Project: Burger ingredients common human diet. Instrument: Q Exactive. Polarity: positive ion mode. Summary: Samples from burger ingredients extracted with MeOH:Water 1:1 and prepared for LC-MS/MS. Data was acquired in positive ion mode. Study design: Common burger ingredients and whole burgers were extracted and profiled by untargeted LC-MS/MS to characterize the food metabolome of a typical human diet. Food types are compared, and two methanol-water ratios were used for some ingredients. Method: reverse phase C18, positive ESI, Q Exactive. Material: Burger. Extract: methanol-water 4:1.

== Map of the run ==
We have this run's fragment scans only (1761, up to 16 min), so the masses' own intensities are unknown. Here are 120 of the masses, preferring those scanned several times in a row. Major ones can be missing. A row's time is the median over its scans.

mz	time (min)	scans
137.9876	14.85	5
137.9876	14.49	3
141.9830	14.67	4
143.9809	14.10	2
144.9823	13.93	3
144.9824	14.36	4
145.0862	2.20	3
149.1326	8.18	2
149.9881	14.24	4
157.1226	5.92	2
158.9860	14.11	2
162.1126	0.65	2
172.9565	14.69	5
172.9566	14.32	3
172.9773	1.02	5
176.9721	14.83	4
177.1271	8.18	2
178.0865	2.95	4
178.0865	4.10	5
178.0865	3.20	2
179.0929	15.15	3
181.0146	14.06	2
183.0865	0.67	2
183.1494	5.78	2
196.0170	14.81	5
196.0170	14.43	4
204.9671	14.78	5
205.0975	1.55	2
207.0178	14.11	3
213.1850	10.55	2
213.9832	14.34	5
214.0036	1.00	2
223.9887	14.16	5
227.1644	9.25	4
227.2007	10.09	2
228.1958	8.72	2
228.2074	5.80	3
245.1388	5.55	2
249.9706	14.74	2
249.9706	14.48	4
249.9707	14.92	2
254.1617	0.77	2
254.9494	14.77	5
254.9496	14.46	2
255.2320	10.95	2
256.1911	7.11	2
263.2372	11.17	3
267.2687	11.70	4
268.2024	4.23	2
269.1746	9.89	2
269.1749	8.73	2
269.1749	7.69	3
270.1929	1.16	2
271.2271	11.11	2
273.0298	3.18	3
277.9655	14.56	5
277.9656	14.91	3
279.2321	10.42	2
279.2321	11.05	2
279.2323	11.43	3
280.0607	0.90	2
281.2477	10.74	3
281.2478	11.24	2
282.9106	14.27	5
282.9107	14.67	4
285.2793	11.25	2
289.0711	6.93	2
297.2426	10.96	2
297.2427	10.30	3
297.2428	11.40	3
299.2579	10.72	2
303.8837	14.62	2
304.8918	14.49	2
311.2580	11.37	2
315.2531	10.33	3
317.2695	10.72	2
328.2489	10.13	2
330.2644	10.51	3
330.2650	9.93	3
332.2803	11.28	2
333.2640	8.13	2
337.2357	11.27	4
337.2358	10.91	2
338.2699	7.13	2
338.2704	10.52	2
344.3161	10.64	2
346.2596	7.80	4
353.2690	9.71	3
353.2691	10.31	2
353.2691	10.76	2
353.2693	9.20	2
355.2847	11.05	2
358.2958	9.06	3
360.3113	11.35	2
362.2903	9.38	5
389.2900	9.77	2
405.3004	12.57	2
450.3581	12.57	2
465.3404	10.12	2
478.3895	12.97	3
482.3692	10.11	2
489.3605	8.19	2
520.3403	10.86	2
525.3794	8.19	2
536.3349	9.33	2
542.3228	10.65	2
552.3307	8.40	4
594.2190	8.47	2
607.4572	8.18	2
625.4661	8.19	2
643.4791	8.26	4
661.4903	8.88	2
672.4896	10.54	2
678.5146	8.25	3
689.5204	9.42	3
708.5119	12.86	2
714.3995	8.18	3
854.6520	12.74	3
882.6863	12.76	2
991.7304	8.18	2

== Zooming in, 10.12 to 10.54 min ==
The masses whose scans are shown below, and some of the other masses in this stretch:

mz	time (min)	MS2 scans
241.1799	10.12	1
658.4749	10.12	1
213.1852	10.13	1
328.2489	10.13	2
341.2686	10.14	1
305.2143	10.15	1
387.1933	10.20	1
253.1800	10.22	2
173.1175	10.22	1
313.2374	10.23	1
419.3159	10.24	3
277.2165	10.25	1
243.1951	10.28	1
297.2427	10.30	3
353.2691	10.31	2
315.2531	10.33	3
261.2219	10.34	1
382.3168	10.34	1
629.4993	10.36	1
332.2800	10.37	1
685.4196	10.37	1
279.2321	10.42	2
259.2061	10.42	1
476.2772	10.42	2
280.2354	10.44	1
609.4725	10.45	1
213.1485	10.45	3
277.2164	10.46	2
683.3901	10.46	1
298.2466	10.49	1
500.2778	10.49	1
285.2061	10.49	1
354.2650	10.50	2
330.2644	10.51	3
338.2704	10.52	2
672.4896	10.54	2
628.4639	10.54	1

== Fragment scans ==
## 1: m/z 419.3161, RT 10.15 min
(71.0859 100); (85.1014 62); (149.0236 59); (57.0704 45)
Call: Peaks explained: 149.0236 C8H5O3+, 85.1014 C6H13+, 71.0859 C5H11+. Level 4: C26H42O4 | [M+H]+.

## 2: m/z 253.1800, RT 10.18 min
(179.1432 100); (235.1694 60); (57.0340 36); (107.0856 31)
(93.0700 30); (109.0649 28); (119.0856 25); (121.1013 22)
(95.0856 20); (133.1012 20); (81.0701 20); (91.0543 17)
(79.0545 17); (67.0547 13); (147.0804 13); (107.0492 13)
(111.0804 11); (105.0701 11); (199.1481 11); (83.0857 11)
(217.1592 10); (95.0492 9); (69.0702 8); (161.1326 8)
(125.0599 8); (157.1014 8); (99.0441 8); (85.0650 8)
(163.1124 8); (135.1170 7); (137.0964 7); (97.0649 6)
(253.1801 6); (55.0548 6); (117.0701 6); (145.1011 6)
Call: Peaks explained: 235.1694 C15H23O2+, 179.1432 C12H19O+, 109.0649 C7H9O+, 107.0856 C8H11+, 93.0700 C7H9+, 57.0340 C3H5O+. Ion formula C15H25O3+; adduct and structure open. Confidence 1.00.

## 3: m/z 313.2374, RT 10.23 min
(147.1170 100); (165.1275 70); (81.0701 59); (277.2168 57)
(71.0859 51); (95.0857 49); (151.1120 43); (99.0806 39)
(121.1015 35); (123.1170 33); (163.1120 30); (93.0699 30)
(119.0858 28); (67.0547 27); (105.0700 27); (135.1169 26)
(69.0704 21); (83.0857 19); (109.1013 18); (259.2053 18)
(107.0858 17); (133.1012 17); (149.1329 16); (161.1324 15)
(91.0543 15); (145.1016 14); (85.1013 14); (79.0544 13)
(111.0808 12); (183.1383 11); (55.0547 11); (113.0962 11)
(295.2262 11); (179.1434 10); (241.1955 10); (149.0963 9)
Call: Fragment formulas: 165.1275 C11H17O+, 147.1170 C11H15+, 81.0701 C6H9+. Ion formula C18H33O4+; adduct and structure open. Confidence 1.00.

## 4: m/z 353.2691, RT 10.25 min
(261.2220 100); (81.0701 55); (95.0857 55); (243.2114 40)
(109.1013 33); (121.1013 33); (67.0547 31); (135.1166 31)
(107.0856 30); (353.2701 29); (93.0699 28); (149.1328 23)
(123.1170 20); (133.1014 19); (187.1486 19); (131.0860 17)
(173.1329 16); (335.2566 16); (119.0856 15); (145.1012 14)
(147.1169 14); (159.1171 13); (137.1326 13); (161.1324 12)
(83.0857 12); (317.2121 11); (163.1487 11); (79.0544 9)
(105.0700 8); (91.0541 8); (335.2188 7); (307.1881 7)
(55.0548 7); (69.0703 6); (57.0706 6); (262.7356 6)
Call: Assigned ions: 261.2220 C18H29O+, 243.2114 C18H27+, 121.1013 C9H13+, 109.1013 C8H13+, 95.0857 C7H11+, 81.0701 C6H9+. Ion formula C21H37O4+; adduct and structure open. Confidence 1.00. Class: Fatty Acyls.

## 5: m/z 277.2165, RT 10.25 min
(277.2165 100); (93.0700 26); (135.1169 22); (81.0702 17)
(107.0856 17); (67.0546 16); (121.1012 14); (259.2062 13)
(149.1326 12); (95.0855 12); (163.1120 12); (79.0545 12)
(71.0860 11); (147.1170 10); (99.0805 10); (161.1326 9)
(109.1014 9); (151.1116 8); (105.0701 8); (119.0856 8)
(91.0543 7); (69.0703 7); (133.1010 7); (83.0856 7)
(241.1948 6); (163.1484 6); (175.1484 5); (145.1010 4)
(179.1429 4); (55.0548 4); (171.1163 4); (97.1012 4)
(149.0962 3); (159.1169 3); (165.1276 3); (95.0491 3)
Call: Assigned product ions: 135.1169 C10H15+, 107.0856 C8H11+, 93.0700 C7H9+, 81.0702 C6H9+. Ion formula C18H29O2+; adduct and structure open. Confidence 1.00.

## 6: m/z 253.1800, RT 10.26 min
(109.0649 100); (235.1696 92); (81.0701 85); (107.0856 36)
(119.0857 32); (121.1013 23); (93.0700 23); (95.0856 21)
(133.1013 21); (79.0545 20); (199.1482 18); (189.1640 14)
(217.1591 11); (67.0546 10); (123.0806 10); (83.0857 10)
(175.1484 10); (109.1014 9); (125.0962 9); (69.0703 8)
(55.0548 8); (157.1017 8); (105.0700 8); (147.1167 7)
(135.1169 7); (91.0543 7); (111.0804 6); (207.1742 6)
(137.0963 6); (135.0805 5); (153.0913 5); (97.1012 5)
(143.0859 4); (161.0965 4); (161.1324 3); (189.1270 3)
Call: Assigned product ions: 235.1696 C15H23O2+, 121.1013 C9H13+, 119.0857 C9H11+, 109.0649 C7H9O+, 107.0856 C8H11+, 81.0701 C6H9+. Ion formula C15H25O3+; adduct and structure open. Confidence 1.00.

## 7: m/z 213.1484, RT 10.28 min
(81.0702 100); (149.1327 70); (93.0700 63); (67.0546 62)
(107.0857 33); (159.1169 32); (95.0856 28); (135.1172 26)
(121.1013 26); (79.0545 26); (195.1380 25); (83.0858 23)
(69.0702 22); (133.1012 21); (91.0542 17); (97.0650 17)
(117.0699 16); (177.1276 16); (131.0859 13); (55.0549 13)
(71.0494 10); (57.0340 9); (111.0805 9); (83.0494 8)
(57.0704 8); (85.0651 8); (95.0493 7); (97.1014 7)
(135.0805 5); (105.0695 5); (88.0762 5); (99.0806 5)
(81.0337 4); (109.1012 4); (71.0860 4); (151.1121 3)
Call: Assigned ions: 149.1327 C11H17+, 93.0700 C7H9+, 81.0702 C6H9+. Ion formula C12H21O3+; adduct and structure open. Confidence 1.00.
Candidates for C12H22O4 [M+H-H2O]+, with the chance of each: Dodecanedioic acid, O=C(O)CCCCCCCCCCC(=O)O: 13%; other: 87%

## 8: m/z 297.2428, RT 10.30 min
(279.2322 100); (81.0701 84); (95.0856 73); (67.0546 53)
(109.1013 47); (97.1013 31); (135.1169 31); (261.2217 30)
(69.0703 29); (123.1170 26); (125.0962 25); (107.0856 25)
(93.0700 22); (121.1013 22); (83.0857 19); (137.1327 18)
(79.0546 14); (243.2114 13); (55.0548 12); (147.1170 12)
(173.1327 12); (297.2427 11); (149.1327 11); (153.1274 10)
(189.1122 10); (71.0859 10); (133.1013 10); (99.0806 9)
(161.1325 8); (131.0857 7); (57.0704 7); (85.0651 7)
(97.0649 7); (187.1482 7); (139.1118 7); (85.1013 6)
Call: Assigned ions: 279.2322 C18H31O2+, 95.0856 C7H11+, 81.0701 C6H9+. Ion formula C18H33O3+; adduct and structure open. Confidence 1.00.

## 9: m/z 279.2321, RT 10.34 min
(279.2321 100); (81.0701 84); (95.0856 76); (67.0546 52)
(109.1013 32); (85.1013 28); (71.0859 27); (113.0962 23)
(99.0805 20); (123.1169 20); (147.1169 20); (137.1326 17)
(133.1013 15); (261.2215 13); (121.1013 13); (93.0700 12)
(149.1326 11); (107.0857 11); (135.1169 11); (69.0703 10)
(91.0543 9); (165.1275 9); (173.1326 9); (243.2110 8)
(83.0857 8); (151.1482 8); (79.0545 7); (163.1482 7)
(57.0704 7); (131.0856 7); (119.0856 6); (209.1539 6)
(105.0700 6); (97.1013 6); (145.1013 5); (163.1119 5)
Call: Fragments: 109.1013 C8H13+, 95.0856 C7H11+, 85.1013 C6H13+, 81.0701 C6H9+, 71.0859 C5H11+, 67.0546 C5H7+. Ion formula C18H31O2+; adduct and structure open. Confidence 1.00. Class: Fatty Acyls.

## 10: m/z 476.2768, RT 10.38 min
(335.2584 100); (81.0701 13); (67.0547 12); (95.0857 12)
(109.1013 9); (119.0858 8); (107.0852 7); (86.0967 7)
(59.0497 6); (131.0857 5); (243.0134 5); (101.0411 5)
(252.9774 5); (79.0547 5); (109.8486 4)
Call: Assigned product ions: 335.2584 C21H35O3+, 95.0857 C7H11+, 81.0701 C6H9+, 67.0547 C5H7+. LPE 18:3, C23H42NO7P, [M+H]+; lysophosphatidylethanolamine by its class-specific fragments.

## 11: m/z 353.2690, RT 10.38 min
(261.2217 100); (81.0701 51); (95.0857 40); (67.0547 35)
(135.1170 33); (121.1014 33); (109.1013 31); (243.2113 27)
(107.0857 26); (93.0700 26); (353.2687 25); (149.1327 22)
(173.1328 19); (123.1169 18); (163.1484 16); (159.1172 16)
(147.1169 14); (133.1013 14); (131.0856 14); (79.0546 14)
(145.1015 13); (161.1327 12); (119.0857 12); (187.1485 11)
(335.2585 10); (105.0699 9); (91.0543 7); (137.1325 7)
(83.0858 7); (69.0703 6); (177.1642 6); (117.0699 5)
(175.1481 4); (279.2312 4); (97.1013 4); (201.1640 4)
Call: Ion formula C21H37O4+; adduct and structure open. Confidence 1.00. Class: Fatty Acyls.

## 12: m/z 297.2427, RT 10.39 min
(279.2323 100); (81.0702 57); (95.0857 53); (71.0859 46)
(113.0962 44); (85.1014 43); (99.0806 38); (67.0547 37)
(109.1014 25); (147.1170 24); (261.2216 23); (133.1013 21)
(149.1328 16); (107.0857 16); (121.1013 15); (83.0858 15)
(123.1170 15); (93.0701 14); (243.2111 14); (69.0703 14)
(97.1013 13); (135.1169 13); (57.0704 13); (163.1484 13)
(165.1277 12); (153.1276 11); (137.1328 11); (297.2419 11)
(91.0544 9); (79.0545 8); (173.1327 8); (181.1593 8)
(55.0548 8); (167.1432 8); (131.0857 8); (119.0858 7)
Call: Fragments: 279.2323 C18H31O2+, 113.0962 C7H13O+, 95.0857 C7H11+, 85.1014 C6H13+, 81.0702 C6H9+, 71.0859 C5H11+. Ion formula C18H33O3+; adduct and structure open. Confidence 1.00.

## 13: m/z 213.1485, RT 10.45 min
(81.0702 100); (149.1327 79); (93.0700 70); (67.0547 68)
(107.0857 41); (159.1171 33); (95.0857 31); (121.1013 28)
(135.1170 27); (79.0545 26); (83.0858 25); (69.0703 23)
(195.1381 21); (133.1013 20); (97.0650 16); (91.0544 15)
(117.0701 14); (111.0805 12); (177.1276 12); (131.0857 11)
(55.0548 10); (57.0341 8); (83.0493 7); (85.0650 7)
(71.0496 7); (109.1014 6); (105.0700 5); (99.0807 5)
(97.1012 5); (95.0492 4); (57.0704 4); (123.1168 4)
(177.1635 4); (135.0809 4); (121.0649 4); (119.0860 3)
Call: Assigned product ions: 149.1327 C11H17+, 93.0700 C7H9+, 81.0702 C6H9+. Ion formula C12H21O3+; adduct and structure open. Confidence 1.00.

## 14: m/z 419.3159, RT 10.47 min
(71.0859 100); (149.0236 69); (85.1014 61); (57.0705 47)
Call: Fragment formulas: 149.0236 C8H5O3+, 71.0859 C5H11+. Best formula C26H42O4 as [M+H]+; not identified further.

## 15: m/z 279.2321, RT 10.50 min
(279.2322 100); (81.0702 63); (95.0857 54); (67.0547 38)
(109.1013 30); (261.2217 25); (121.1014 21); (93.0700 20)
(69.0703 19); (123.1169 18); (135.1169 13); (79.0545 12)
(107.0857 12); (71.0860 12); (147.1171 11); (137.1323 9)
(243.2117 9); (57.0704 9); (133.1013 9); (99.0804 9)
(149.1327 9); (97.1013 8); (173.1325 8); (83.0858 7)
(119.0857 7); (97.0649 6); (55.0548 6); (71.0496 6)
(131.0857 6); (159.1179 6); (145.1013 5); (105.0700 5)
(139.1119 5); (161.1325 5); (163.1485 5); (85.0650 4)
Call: Peaks explained: 95.0857 C7H11+, 81.0702 C6H9+, 67.0547 C5H7+. Ion formula C18H31O2+; adduct and structure open. Confidence 1.00. Class: Fatty Acyls.

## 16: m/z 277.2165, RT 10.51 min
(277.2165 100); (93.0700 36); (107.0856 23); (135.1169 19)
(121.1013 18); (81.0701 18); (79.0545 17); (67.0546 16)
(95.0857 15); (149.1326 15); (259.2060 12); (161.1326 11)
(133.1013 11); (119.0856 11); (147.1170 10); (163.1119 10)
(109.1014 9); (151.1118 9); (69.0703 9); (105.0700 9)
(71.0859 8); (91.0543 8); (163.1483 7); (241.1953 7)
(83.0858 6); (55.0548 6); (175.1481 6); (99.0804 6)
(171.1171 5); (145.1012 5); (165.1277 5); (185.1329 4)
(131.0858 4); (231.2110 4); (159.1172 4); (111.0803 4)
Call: Assigned product ions: 107.0856 C8H11+, 93.0700 C7H9+. Ion formula C18H29O2+; adduct and structure open. Confidence 1.00.

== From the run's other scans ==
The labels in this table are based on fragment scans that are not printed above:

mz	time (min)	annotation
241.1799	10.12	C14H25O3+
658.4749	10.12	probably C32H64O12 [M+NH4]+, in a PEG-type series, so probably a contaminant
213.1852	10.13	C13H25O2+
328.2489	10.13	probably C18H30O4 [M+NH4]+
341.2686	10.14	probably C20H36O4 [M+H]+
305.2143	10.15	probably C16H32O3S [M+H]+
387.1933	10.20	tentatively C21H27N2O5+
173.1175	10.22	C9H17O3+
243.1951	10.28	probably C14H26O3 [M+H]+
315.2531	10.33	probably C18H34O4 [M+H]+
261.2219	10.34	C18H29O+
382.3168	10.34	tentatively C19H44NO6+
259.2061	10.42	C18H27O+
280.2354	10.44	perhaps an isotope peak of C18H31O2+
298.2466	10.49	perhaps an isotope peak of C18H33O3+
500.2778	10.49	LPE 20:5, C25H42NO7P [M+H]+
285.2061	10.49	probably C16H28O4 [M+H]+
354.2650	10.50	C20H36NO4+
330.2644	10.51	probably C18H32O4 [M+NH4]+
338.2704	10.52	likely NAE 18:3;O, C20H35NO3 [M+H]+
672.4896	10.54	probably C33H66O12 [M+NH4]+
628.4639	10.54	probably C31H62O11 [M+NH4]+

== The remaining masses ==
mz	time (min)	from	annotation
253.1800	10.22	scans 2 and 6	C15H25O3+
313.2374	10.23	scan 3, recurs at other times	C18H33O4+ (perhaps background, or a peak's tail)
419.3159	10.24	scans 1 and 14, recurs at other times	probably C26H42O4 [M+H]+ (perhaps background, or a peak's tail)
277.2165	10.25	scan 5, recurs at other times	C18H29O2+ (perhaps background, or a peak's tail)
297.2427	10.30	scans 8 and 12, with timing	probably [M+H-H2O]+ of the molecule that gives 315.2531 (C18H34O4)
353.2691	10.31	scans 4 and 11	C21H37O4+
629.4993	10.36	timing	probably [2M+H]+ of the molecule that gives 315.2531 (C18H34O4)
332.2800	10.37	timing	probably [M+NH4]+ of the molecule that gives 315.2531 (C18H34O4)
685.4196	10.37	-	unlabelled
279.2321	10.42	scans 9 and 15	C18H31O2+
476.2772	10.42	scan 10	LPE 18:3, C23H42NO7P [M+H]+
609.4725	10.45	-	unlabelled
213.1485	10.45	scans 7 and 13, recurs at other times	C12H21O3+ (perhaps background, or a peak's tail)
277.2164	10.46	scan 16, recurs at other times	C18H29O2+ (perhaps background, or a peak's tail)
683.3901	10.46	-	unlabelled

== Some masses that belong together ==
- At 10.33 min, 4 masses probably come from one molecule, C18H34O4: 315.2531 [M+H]+, 332.2800 [M+NH4]+, 297.2427 [M+H-H2O]+ and 629.4993 [2M+H]+.